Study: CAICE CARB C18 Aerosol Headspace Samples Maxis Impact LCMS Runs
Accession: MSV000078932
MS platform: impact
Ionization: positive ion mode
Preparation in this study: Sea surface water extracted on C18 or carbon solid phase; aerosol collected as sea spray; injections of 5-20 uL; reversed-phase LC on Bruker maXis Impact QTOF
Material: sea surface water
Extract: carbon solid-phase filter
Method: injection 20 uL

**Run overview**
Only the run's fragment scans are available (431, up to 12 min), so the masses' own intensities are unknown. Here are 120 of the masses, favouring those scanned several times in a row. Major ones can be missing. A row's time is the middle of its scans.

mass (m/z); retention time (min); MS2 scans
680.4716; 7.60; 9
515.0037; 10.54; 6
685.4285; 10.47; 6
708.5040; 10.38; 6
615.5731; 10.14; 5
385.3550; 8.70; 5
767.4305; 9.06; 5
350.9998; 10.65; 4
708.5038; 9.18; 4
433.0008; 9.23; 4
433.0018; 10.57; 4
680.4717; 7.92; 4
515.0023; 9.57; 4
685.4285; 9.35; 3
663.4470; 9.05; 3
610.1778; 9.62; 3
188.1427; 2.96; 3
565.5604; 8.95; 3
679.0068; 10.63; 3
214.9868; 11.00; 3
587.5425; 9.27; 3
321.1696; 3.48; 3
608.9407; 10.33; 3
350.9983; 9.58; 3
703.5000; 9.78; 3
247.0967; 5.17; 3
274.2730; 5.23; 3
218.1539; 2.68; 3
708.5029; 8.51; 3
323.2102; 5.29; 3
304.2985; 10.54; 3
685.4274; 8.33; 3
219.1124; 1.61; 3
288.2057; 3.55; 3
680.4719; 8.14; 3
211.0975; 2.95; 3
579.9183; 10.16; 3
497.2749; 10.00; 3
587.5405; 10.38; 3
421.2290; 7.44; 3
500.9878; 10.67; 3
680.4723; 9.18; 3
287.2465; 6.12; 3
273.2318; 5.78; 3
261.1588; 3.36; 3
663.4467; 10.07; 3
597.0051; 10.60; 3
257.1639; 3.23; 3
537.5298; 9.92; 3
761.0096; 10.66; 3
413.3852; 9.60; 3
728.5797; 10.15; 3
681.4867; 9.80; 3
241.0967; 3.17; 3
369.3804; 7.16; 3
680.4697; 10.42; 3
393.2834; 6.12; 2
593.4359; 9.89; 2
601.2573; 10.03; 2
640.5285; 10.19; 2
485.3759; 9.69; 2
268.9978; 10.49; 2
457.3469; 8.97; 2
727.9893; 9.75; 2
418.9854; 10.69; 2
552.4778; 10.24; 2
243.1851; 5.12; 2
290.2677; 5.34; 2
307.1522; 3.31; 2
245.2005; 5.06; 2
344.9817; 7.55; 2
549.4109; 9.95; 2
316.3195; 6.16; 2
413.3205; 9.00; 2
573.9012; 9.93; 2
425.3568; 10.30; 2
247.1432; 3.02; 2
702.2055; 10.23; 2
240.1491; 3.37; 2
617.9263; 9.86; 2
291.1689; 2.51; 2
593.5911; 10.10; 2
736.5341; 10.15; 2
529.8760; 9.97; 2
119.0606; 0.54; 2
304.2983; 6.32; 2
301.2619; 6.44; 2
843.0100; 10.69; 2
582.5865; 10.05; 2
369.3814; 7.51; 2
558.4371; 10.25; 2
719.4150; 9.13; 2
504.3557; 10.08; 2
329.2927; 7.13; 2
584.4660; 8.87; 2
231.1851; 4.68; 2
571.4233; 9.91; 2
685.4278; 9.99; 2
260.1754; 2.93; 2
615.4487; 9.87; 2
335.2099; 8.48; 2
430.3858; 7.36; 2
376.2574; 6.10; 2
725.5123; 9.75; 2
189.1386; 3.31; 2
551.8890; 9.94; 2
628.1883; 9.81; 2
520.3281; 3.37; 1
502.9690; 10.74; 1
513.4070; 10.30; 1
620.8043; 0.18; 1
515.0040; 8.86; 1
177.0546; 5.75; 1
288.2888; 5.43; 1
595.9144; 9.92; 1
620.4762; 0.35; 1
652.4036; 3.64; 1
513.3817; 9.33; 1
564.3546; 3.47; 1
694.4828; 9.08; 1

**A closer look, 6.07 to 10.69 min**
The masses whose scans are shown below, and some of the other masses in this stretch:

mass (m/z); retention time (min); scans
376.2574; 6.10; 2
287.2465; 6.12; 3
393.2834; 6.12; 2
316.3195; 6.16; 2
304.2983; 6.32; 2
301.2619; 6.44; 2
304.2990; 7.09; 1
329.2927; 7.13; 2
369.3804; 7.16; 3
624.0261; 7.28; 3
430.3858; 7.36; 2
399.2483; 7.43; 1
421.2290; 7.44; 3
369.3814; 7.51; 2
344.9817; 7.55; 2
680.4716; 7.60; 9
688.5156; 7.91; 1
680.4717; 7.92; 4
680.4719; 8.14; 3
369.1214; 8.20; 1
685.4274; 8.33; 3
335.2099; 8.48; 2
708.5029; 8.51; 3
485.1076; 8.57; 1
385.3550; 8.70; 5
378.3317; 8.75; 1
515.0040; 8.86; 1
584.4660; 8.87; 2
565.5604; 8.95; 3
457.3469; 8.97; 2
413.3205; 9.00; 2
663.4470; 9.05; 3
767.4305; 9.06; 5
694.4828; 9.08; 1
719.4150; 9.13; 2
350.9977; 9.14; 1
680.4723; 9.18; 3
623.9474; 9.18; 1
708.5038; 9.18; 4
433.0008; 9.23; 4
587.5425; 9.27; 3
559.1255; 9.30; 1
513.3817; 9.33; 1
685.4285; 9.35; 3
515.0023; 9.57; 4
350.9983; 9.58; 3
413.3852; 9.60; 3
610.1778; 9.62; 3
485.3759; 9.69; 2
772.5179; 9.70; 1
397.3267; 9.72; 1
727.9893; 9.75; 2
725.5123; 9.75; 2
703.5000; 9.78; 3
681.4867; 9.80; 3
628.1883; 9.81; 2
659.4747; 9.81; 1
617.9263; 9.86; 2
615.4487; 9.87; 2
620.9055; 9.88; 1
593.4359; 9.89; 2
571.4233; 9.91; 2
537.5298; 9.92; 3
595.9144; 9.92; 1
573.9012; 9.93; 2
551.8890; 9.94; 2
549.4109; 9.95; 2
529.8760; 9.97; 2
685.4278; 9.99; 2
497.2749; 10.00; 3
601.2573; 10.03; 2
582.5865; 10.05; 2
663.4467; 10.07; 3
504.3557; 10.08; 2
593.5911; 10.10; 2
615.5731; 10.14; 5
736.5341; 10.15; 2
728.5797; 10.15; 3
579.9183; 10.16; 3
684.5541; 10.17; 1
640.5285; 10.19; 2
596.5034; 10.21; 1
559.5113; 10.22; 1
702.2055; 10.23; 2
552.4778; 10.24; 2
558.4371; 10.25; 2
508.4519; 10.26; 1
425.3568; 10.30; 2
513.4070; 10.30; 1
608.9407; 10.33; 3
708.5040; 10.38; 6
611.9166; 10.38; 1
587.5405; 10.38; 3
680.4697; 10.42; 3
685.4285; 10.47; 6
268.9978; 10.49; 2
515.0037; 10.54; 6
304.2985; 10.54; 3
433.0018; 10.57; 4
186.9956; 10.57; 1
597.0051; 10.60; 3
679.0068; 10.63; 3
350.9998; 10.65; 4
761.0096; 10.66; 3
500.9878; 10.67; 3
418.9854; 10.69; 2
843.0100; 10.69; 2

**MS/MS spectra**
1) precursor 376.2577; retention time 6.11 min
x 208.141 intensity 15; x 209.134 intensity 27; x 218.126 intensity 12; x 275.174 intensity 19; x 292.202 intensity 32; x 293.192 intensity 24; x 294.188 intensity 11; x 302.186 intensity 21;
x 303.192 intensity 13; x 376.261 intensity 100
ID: C21H34N3O3+; most likely C21H33N3O3 as [M+H]+. No structure assigned.

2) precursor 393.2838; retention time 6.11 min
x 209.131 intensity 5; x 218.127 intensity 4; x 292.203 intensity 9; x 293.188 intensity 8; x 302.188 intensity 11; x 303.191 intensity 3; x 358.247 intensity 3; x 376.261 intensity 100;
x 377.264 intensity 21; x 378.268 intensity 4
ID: Comes out with scan 1, and the two masses fit one molecule, C21H33N3O3, as [M+H]+ there and [M+NH4]+ here. [M+NH4]+ of C21H33N3O3; best candidate, uncertain: CC(C)(C)C(=O)Nc1cc(NC(=O)C(C)(C)C)cc(NC(=O)C(C)(C)C)c1. Confidence 0.67. Class: Benzene and substituted derivatives.
Peak assignments: 376.261: C21H34N3O3+ | 293.188: C16H25N2O3+ | 292.203: C16H26N3O2+ | 218.127: C12H16N3O+
Ranked candidates for C21H33N3O3 [M+NH4]+: CC(C)(C)C(=O)Nc1cc(NC(=O)C(C)(C)C)cc(NC(=O)C(C)(C)C)c1 0.67 | N-[3,5-bis(2-methylbutanoylamino)phenyl]-2-methylbutanamide, CCC(C)C(=O)Nc1cc(NC(=O)C(C)CC)cc(NC(=O)C(C)CC)c1 0.05 | something else 0.28

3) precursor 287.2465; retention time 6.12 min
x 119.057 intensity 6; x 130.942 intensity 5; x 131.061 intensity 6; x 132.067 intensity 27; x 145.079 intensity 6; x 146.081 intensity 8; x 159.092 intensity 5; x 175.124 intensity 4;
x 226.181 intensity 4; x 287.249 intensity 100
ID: Formula candidates: C19H31N2+ 0.22. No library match.

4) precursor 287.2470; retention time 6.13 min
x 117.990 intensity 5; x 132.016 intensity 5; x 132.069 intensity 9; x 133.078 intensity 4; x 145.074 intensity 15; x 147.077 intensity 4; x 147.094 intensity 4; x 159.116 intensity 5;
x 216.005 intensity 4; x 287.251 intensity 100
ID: Formula candidates: C19H31N2+ 0.13. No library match.

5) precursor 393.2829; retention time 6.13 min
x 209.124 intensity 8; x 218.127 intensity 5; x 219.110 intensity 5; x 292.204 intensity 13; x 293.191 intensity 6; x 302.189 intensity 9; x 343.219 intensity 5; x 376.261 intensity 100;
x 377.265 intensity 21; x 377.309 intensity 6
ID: Appears at about the same time as scan 1, and together they fit one molecule, C21H33N3O3, as [M+H]+ there and [M+NH4]+ here. [M+NH4]+ of C21H33N3O3; best candidate, uncertain: CC(C)(C)C(=O)Nc1cc(NC(=O)C(C)(C)C)cc(NC(=O)C(C)(C)C)c1. Confidence 0.63. Class: Benzene and substituted derivatives.
Peak assignments: 376.261: C21H34N3O3+ | 292.204: C16H26N3O2+ | 218.127: C12H16N3O+
Ranked candidates for C21H33N3O3 [M+NH4]+: CC(C)(C)C(=O)Nc1cc(NC(=O)C(C)(C)C)cc(NC(=O)C(C)(C)C)c1 0.63 | N-[3,5-bis(2-methylbutanoylamino)phenyl]-2-methylbutanamide, CCC(C)C(=O)Nc1cc(NC(=O)C(C)CC)cc(NC(=O)C(C)CC)c1 0.05 | something else 0.32

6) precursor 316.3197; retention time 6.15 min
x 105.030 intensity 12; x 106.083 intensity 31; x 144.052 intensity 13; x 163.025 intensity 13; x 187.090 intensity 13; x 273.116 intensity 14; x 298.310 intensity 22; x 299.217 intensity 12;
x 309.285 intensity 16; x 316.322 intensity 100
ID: Tentative composition C19H42NO2+. Much of the strong signal is not assigned to this ion.

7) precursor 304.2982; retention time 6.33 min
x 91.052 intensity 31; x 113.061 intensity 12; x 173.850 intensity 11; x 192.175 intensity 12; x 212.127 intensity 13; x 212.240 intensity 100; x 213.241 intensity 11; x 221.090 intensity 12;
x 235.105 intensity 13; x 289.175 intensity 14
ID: Tentative composition C21H38N+. Confidence 0.90. Class: Benzene and substituted derivatives.
Peak assignments: 212.240: C14H30N+ | 192.175: C13H22N+ | 91.052: C7H7+

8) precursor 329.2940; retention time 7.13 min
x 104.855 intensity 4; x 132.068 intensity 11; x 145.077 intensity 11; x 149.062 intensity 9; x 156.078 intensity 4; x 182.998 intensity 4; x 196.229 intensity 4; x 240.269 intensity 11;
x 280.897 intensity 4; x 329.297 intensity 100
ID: Formula candidates: C22H37N2+ 0.15. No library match.

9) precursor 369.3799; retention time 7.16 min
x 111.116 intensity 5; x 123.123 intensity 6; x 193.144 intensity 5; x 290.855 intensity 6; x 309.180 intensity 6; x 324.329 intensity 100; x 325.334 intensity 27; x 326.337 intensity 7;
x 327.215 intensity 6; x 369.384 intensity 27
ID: Fragments with one fitting formula: 111.116 C8H15+. Formula candidates: C23H49N2O+ 0.12. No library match.

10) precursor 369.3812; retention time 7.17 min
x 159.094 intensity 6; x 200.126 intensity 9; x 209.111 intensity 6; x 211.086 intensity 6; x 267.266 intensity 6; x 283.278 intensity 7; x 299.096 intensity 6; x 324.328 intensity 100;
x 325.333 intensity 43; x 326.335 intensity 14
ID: Tentative composition C23H49N2O+. Confidence 0.69.
Peak assignments: 324.328: C21H42NO+ | 267.266: C18H35O+
Ranked candidates for C23H48N2O [M+H]+: Stearamidopropyl dimethylamine, CCCCCCCCCCCCCCCCCC(=O)NCCCN(C)C 0.46 | N-[3-(dimethylamino)propyl]-16-methylheptadecanamide, CC(C)CCCCCCCCCCCCCCC(=O)NCCCN(C)C 0.03 | something else 0.51

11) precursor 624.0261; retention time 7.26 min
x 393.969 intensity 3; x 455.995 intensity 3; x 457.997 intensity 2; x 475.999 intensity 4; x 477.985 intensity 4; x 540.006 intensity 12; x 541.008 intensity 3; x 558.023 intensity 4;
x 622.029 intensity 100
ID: Reads as inorganic or metal-containing ion. A better scan would help confirm this. Confidence 0.53.

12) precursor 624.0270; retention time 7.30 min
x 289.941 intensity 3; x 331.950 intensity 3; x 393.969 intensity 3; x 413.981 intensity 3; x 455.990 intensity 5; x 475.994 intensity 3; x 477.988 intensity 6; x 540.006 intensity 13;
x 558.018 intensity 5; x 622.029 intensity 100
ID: Reads as inorganic or metal-containing ion. A better scan would help confirm this. Confidence 0.57.

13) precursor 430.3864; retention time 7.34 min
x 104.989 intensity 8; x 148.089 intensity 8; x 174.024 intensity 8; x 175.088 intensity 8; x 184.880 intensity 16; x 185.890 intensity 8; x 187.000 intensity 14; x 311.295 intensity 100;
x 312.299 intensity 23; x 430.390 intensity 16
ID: Tentative composition C25H52NO4+. Confidence 0.60.
Peak assignments: 430.390: C25H52NO4+ (precursor) | 311.295: C20H39O2+

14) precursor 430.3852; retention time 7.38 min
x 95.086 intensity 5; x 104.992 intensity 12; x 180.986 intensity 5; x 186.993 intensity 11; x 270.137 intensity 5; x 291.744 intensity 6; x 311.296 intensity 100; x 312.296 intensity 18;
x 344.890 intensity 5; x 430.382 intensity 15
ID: Tentative composition C25H52NO4+. A better scan would help confirm this. Confidence 0.80.
Peak assignments: 311.296: C20H39O2+ | 95.086: C7H11+

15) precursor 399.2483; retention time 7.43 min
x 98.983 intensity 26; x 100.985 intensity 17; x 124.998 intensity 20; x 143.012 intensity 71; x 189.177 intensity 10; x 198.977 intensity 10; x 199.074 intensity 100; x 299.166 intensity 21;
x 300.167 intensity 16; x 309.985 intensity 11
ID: [M+H]+ of C18H39O7P; best candidate, uncertain: Tri(butoxyethyl)phosphate, CCCCOCCOP(=O)(OCCOCCCC)OCCOCCCC. Confidence 0.57. Class: Organic phosphoric acids and derivatives.
Peak assignments: 124.998: C2H6O4P+ | 100.985: C3HO4+ | 98.983: H4O4P+
Ranked candidates for C18H39O7P [M+H]+: Tri(butoxyethyl)phosphate, CCCCOCCOP(=O)(OCCOCCCC)OCCOCCCC 0.63 | tris[1-(2-methylpropoxy)ethyl] phosphate, CC(C)COC(C)OP(=O)(OC(C)OCC(C)C)OC(C)OCC(C)C 0.16 | something else 0.21

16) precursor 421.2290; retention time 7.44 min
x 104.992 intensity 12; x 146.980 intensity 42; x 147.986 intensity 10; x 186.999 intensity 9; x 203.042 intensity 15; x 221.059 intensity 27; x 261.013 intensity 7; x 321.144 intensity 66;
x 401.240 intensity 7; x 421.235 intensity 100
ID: Elutes with scan 15, and the two masses fit one molecule, C18H39O7P, as [M+H]+ there and [M+Na]+ here. [M+Na]+ of C18H39O7P; best candidate, uncertain: Tri(butoxyethyl)phosphate, CCCCOCCOP(=O)(OCCOCCCC)OCCOCCCC. Confidence 0.61. Class: Organic phosphoric acids and derivatives.
Peak assignments: 421.235: C18H39NaO7P+ (precursor) | 321.144: C12H27NaO6P+ | 203.042: C6H13NaO4P+ | 146.980: C2H5NaO4P+
Ranked candidates for C18H39O7P [M+Na]+: Tri(butoxyethyl)phosphate, CCCCOCCOP(=O)(OCCOCCCC)OCCOCCCC 0.67 | something else 0.33

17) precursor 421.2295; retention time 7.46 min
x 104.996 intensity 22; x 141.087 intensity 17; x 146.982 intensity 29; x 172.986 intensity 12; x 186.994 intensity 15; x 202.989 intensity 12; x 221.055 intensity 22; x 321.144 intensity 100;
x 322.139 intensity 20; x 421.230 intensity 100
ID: Appears at about the same time as scan 15, and the two masses fit one molecule, C18H39O7P, as [M+H]+ there and [M+Na]+ here. [M+Na]+ of C18H39O7P; best candidate, uncertain: Tri(butoxyethyl)phosphate, CCCCOCCOP(=O)(OCCOCCCC)OCCOCCCC. Confidence 0.61.
Peak assignments: 421.230: C18H39NaO7P+ (precursor) | 321.144: C12H27NaO6P+ | 146.982: C2H5NaO4P+ | 141.087: C6H14NaO2+
Ranked candidates for C18H39O7P [M+Na]+: Tri(butoxyethyl)phosphate, CCCCOCCOP(=O)(OCCOCCCC)OCCOCCCC 0.67 | something else 0.33

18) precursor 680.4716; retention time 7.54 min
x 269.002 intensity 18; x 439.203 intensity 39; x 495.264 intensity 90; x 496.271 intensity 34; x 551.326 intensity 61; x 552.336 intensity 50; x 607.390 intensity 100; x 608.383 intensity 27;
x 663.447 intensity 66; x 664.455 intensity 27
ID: Tentative composition C42H67NO4P+. A better scan would help confirm this. Confidence 0.81.
Peak assignments: 664.455: C41H63NO4P+ | 663.447: C42H64O4P+ | 608.383: C37H55NO4P+ | 607.390: C38H56O4P+ | 551.326: C34H48O4P+ | 495.264: C30H40O4P+ | 439.203: C26H32O4P+

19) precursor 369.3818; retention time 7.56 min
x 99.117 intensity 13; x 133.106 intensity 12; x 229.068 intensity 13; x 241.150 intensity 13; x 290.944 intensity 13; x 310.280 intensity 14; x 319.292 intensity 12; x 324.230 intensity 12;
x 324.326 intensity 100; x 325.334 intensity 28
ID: Tentative composition C23H49N2O+. Confidence 0.69.
Peak assignments: 324.326: C21H42NO+ | 99.117: C7H15+
Ranked candidates for C23H48N2O [M+H]+: Stearamidopropyl dimethylamine, CCCCCCCCCCCCCCCCCC(=O)NCCCN(C)C 0.32 | N-[3-(dimethylamino)propyl]-16-methylheptadecanamide, CC(C)CCCCCCCCCCCCCCC(=O)NCCCN(C)C 0.06 | something else 0.62

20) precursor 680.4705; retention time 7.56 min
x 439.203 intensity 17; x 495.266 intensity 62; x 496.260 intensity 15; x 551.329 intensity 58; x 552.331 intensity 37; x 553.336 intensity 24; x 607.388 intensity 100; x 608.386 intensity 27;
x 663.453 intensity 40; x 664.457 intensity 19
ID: Tentative composition C42H67NO4P+. Confidence 0.63.
Peak assignments: 663.453: C42H64O4P+ | 608.386: C37H55NO4P+ | 607.388: C38H56O4P+ | 551.329: C34H48O4P+ | 496.260: C29H39NO4P+ | 495.266: C30H40O4P+ | 439.203: C26H32O4P+

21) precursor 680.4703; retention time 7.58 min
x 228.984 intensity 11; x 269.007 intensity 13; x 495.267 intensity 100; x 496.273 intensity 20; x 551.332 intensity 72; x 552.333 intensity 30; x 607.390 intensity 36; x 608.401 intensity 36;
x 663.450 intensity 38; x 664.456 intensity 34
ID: Tentative composition C42H67NO4P+. A better scan would help confirm this. Confidence 0.78.
Peak assignments: 664.456: C41H63NO4P+ | 663.450: C42H64O4P+ | 607.390: C38H56O4P+ | 551.332: C34H48O4P+ | 495.267: C30H40O4P+

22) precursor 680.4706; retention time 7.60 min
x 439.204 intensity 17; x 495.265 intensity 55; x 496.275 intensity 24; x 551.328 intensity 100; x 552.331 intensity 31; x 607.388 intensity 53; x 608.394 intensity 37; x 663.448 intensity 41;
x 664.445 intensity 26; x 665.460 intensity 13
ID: Tentative composition C42H67NO4P+. Confidence 0.63.
Peak assignments: 664.445: C41H63NO4P+ | 663.448: C42H64O4P+ | 608.394: C37H55NO4P+ | 607.388: C38H56O4P+ | 551.328: C34H48O4P+ | 495.265: C30H40O4P+ | 439.204: C26H32O4P+

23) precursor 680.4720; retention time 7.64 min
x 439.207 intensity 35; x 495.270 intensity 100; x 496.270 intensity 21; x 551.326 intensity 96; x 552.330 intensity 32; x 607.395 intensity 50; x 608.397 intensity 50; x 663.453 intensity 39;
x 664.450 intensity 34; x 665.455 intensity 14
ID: Tentative composition C42H67NO4P+. Confidence 0.86.
Peak assignments: 664.450: C41H63NO4P+ | 663.453: C42H64O4P+ | 607.395: C38H56O4P+ | 551.326: C34H48O4P+ | 495.270: C30H40O4P+ | 439.207: C26H32O4P+

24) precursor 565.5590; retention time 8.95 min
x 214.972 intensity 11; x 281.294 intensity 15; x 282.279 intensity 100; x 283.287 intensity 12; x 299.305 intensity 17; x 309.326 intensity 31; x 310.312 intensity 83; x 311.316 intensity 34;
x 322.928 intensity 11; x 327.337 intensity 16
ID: [M+H]+ of C36H72N2O2; a weak lead is N-[2-(hexadecanoylamino)ethyl]octadecanamide, CCCCCCCCCCCCCCCCCC(=O)NCCNC(=O)CCCCCCCCCCCCCCC or something close to it. A better scan would help confirm this. Confidence 0.68.
Peak assignments: 327.337: C20H43N2O+ | 310.312: C20H40NO+ | 309.326: C20H41N2+ | 299.305: C18H39N2O+ | 282.279: C18H36NO+ | 281.294: C18H37N2+

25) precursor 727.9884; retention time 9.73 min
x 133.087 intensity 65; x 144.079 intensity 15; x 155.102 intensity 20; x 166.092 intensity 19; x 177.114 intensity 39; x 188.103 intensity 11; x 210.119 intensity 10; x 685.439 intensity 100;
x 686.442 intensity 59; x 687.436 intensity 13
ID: No formula scored well. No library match.

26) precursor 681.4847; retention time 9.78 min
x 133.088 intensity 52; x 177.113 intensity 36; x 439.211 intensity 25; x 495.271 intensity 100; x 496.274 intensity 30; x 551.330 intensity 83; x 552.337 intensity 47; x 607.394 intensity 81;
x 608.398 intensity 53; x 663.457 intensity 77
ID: Tentative composition C42H67NO4P+. What was isolated is the M+1 isotope of that ion. Confidence 0.67.

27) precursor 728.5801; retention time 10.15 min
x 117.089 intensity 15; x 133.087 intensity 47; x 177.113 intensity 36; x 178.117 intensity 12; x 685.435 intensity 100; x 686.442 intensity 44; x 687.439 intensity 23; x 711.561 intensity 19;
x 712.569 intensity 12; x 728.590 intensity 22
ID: Tentative composition C38H82NO11+. Much of the strong signal is not assigned to this ion.

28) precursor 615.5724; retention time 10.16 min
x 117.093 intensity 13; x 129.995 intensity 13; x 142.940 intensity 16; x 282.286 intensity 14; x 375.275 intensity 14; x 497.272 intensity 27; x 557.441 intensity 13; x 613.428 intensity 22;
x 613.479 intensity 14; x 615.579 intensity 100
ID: Tentative composition C38H76N2NaO2+. Another ion of the same compound would help confirm this. Much of the strong signal is not assigned to this ion.

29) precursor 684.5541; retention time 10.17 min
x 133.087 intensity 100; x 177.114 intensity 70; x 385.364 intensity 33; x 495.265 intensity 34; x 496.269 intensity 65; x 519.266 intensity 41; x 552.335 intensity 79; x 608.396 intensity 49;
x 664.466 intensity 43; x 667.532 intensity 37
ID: Mass differences fit NH3 to 667.532. No formula scored well. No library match.

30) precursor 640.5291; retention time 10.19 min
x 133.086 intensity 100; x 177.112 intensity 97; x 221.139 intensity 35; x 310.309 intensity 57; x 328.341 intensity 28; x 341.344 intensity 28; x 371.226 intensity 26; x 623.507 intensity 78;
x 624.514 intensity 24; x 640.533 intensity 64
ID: Tentative composition C34H74NO9+. A better scan would help confirm this. Confidence 0.72.
Peak assignments: 640.533: C34H74NO9+ (precursor) | 623.507: C34H71O9+ | 371.226: C16H35O9+ | 341.344: C22H45O2+ | 310.309: C20H40NO+

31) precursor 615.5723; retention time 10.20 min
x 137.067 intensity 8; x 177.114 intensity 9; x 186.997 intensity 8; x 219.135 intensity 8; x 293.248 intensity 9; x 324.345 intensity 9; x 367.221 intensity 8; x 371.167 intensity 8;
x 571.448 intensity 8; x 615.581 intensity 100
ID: Tentative composition C38H76N2NaO2+. Another ion of the same compound would help confirm this.

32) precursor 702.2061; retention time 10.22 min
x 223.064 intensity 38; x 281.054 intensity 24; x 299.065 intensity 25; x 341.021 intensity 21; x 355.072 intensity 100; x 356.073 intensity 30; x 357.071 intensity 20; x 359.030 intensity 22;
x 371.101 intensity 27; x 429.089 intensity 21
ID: Formula candidates: C33H36NO16+ 0.10. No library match.

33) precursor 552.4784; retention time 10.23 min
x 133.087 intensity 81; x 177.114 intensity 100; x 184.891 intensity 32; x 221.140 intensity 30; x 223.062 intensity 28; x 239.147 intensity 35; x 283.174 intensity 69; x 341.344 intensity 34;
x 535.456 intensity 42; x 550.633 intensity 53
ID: Tentative composition C30H66NO7+.

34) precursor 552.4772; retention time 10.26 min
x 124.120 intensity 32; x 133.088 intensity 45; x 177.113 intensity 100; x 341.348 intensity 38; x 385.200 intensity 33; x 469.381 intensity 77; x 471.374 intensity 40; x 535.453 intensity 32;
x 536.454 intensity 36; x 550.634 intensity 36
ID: Mass differences fit NH3 to 535.453. No formula scored well. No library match.

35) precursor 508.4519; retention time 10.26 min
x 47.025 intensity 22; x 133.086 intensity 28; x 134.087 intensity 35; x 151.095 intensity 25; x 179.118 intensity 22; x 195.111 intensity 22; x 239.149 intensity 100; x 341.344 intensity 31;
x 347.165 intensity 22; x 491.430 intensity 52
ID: Mass differences fit NH3 to 491.430. No formula scored well. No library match.

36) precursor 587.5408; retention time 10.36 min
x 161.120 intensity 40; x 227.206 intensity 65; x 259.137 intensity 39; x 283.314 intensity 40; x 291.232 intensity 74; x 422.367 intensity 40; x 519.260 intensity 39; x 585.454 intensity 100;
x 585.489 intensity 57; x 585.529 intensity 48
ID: Ion formula C36H72N2NaO2+; adduct and structure open. Another ion of the same compound would help confirm this.

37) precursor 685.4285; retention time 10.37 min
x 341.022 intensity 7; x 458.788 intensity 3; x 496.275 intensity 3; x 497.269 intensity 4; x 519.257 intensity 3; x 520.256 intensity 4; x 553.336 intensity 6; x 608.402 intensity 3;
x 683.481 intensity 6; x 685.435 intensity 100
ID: Tentative composition C42H63NaO4P+. Another ion of the same compound would help confirm this.

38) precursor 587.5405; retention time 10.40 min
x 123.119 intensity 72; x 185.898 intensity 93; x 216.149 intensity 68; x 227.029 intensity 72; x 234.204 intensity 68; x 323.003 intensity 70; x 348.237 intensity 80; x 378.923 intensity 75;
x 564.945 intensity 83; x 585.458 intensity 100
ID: Ion formula C36H72N2NaO2+; adduct and structure open. Another ion of the same compound would help confirm this. Much of the strong signal is not assigned to this ion.

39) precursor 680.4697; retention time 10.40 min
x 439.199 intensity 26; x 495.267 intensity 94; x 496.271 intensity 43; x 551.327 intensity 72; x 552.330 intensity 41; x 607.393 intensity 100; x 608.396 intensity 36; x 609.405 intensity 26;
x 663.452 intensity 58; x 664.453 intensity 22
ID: Tentative composition C42H67NO4P+. Confidence 0.63.
Peak assignments: 663.452: C42H64O4P+ | 609.405: C38H58O4P+ | 607.393: C38H56O4P+ | 552.330: C33H47NO4P+ | 551.327: C34H48O4P+ | 495.267: C30H40O4P+ | 439.199: C26H32O4P+

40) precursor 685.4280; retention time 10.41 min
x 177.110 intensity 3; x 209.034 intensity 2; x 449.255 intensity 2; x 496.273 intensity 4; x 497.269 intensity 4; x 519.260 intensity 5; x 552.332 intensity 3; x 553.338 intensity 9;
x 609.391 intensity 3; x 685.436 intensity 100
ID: Tentative composition C42H63NaO4P+. Another ion of the same compound would help confirm this.

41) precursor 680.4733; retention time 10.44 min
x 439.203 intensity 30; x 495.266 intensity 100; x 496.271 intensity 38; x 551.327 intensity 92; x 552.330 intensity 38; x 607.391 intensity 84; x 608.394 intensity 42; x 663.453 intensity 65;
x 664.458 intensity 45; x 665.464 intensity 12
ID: Tentative composition C42H67NO4P+. Confidence 0.63.
Peak assignments: 663.453: C42H64O4P+ | 607.391: C38H56O4P+ | 551.327: C34H48O4P+ | 495.266: C30H40O4P+ | 439.203: C26H32O4P+

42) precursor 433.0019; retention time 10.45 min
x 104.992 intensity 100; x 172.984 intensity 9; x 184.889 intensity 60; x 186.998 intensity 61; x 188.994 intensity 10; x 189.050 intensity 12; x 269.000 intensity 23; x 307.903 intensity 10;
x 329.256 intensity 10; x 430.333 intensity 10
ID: Reads as salt cluster ion (C10H15O10Na6+). A better scan would help confirm this. Confidence 0.82.

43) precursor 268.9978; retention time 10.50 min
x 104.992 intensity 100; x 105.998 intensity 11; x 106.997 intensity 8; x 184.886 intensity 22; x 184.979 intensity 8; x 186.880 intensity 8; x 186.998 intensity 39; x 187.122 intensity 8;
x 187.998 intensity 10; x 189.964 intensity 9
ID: Reads as salt cluster ion (C6H9O6Na4+). Confidence 0.97.

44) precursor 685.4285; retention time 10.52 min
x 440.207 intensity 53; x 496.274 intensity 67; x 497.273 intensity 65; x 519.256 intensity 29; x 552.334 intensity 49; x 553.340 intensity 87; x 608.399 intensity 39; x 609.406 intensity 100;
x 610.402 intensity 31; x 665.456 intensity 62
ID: [M+Na]+ of C42H63O4P, probably Tris(2,4-di-tert-butylphenyl)phosphate, CC(C)(C)c1ccc(OP(=O)(Oc2ccc(C(C)(C)C)cc2C(C)(C)C)Oc2ccc(C(C)(C)C)cc2C(C)(C)C)c(C(C)(C)C)c1. Another ion of the same compound would help confirm this. Confidence 0.70.
Peak assignments: 497.273: C28H43NaO4P+

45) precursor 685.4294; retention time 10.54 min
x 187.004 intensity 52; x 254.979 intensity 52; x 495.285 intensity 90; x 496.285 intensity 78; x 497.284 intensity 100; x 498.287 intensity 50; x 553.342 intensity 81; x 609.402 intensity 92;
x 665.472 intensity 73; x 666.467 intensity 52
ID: [M+Na]+ of C42H63O4P; best candidate, uncertain: Tris(2,4-di-tert-butylphenyl)phosphate, CC(C)(C)c1ccc(OP(=O)(Oc2ccc(C(C)(C)C)cc2C(C)(C)C)Oc2ccc(C(C)(C)C)cc2C(C)(C)C)c(C(C)(C)C)c1. Another ion of the same compound would help confirm this. Confidence 0.66.

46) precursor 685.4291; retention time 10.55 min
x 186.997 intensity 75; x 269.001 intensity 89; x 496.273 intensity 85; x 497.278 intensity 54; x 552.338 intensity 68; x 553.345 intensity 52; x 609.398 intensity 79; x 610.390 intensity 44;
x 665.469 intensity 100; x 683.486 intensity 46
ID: C42H63NaO4P+; most likely C42H63O4P as [M+Na]+. No structure assigned. Another ion of the same compound would help confirm this. Confidence 0.74.

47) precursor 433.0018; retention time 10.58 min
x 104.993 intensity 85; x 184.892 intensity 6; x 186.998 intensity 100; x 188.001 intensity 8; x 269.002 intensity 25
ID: Reads as salt cluster ion (C10H15O10Na6+). Confidence 0.68.

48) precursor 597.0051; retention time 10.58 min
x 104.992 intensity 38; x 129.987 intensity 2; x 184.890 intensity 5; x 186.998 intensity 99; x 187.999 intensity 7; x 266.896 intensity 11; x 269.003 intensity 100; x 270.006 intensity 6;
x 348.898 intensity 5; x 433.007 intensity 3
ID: Reads as salt cluster ion (C14H21O14Na8+). Confidence 0.85.

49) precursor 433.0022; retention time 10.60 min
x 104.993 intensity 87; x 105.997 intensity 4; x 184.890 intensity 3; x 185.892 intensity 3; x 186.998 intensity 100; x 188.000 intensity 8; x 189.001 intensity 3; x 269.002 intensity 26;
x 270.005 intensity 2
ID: Reads as salt cluster ion (C10H15O10Na6+). Confidence 0.68.

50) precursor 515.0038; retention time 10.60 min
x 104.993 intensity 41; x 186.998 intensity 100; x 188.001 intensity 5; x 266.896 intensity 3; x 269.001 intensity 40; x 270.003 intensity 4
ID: Formula candidates: C18H15N2O12S2+ 0.20. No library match.

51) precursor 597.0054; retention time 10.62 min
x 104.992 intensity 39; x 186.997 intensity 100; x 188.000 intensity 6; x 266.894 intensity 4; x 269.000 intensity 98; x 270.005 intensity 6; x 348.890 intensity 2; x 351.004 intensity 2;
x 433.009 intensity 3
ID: Reads as salt cluster ion (C14H21O14Na8+). A better scan would help confirm this. Confidence 0.84.

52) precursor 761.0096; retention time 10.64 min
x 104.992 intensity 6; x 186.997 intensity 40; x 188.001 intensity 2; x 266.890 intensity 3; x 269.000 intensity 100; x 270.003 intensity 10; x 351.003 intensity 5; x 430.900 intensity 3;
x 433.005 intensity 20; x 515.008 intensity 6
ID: Reads as salt cluster ion (C18H27O18Na10+). Confidence 0.63.

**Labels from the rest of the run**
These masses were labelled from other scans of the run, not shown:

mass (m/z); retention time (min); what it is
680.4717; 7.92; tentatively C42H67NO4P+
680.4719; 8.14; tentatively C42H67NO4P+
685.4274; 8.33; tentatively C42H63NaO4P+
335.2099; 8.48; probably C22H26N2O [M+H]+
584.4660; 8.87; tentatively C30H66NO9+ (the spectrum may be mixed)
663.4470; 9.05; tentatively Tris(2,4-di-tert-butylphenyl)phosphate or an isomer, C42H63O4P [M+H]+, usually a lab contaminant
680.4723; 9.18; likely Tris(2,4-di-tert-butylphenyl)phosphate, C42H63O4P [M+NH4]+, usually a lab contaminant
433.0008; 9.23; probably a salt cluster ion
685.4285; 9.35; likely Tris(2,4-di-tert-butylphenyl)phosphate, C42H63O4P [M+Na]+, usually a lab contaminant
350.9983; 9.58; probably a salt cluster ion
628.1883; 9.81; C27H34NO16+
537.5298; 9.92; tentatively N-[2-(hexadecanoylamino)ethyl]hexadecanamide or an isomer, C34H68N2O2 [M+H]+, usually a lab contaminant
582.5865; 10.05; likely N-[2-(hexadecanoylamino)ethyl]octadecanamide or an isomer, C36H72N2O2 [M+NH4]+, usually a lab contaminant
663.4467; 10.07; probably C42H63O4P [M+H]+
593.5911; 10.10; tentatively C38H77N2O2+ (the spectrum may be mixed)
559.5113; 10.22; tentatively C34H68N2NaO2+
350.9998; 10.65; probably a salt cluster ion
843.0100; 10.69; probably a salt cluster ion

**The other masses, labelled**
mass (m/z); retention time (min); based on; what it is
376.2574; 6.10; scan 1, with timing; probably [M+H]+ of the molecule that gives 393.2834 (C21H33N3O3), usually a lab contaminant
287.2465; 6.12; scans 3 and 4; no label
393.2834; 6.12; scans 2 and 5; tentatively CC(C)(C)C(=O)Nc1cc(NC(=O)C(C)(C)C)cc(NC(=O)C(C)(C)C)c1, C21H33N3O3 [M+NH4]+, usually a lab contaminant
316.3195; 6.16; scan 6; tentatively C19H42NO2+ (the spectrum may be mixed)
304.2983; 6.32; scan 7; tentatively C21H38N+
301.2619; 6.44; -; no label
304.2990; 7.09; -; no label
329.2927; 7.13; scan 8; no label
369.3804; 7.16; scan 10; tentatively C23H49N2O+
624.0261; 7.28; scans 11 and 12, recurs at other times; probably an inorganic or metal-containing ion (perhaps background, or a peak's tail)
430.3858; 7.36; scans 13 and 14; tentatively C25H52NO4+
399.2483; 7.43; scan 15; tentatively Tri(butoxyethyl)phosphate, C18H39O7P [M+H]+, usually a lab contaminant
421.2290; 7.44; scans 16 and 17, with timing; probably [M+Na]+ of the molecule that gives 399.2483 (tentatively Tri(butoxyethyl)phosphate), usually a lab contaminant
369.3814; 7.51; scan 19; tentatively C23H49N2O+
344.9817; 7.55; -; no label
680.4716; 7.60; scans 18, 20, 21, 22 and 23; tentatively C42H67NO4P+
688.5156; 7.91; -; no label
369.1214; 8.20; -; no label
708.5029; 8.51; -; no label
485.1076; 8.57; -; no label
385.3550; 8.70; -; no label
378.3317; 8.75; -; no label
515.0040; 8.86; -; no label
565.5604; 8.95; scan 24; tentatively N-[2-(hexadecanoylamino)ethyl]octadecanamide or an isomer, C36H72N2O2 [M+H]+, usually a lab contaminant
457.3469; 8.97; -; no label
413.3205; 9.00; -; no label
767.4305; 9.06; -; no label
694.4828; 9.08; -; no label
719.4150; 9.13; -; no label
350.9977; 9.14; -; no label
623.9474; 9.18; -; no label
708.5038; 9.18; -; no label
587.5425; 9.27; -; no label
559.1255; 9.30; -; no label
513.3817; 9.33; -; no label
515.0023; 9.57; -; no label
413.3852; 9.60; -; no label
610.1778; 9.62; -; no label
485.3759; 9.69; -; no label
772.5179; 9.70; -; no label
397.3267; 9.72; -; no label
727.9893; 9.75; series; likely an ethoxylated polymer, in a series 44.026 Da apart in neutral mass
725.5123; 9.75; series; likely an ethoxylated polymer, in a series 44.026 Da apart in neutral mass
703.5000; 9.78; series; likely an ethoxylated polymer, in a series 44.026 Da apart in neutral mass
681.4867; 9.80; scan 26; perhaps an isotope peak of C42H67NO4P+, in a PEG-type series, so probably a contaminant
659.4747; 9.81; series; likely an ethoxylated polymer, in a series 44.026 Da apart in neutral mass
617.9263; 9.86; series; likely an ethoxylated polymer, in a series 44.026 Da apart in neutral mass
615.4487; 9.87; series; likely an ethoxylated polymer, in a series 44.026 Da apart in neutral mass
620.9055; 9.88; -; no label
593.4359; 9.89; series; likely an ethoxylated polymer, in a series 44.026 Da apart in neutral mass
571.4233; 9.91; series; likely an ethoxylated polymer, in a series 44.026 Da apart in neutral mass
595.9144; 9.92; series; likely an ethoxylated polymer, in a series 44.026 Da apart in neutral mass
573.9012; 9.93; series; likely an ethoxylated polymer, in a series 44.026 Da apart in neutral mass
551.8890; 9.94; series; likely an ethoxylated polymer, in a series 44.026 Da apart in neutral mass
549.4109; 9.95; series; likely an ethoxylated polymer, in a series 44.026 Da apart in neutral mass
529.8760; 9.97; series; likely an ethoxylated polymer, in a series 44.026 Da apart in neutral mass
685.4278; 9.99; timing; probably [M+Na]+ of the molecule that gives 663.4467 (C42H63O4P)
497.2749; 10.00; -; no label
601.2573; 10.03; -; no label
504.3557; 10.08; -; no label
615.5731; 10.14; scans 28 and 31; tentatively C38H76N2NaO2+ (the spectrum may be mixed)
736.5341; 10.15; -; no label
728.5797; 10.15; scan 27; tentatively C38H82NO11+ (the spectrum may be mixed), in a PEG-type series, so probably a contaminant
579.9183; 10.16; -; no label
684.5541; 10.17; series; likely an ethoxylated polymer, in a series 44.026 Da apart in neutral mass
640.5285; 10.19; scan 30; tentatively C34H74NO9+, in a PEG-type series, so probably a contaminant
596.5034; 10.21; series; likely an ethoxylated polymer, in a series 44.026 Da apart in neutral mass
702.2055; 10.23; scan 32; no label
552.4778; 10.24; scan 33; tentatively C30H66NO7+, in a PEG-type series, so probably a contaminant
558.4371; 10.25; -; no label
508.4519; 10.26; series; likely an ethoxylated polymer, in a series 44.026 Da apart in neutral mass
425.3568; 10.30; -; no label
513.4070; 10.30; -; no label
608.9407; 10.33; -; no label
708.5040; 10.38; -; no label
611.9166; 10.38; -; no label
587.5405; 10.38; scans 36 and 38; probably C36H72N2NaO2+
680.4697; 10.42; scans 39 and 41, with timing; probably [M+NH4]+ of the molecule that gives 685.4285 (likely Tris(2,4-di-tert-butylphenyl)phosphate), usually a lab contaminant
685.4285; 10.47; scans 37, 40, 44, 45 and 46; likely Tris(2,4-di-tert-butylphenyl)phosphate, C42H63O4P [M+Na]+, usually a lab contaminant
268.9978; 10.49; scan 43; probably a salt cluster ion
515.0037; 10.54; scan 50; no label
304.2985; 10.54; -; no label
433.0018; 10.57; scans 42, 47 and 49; probably a salt cluster ion
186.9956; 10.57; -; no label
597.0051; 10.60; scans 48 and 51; probably a salt cluster ion
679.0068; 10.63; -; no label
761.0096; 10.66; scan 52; probably a salt cluster ion
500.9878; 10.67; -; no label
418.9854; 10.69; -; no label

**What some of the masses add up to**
- At 6.12 min, 2 masses probably come from one molecule, tentatively CC(C)(C)C(=O)Nc1cc(NC(=O)C(C)(C)C)cc(NC(=O)C(C)(C)C)c1 (C21H33N3O3), usually a lab contaminant: 393.2834 [M+NH4]+ and 376.2574 [M+H]+.
- At 7.43 min, 2 masses probably come from one molecule, tentatively Tri(butoxyethyl)phosphate (C18H39O7P), usually a lab contaminant: 399.2483 [M+H]+ and 421.2290 [M+Na]+.
- At 10.07 min, 2 masses probably come from one molecule, C42H63O4P: 663.4467 [M+H]+ and 685.4278 [M+Na]+.
- At 10.47 min, 2 masses probably come from one molecule, likely Tris(2,4-di-tert-butylphenyl)phosphate (C42H63O4P), usually a lab contaminant: 685.4285 [M+Na]+ and 680.4697 [M+NH4]+.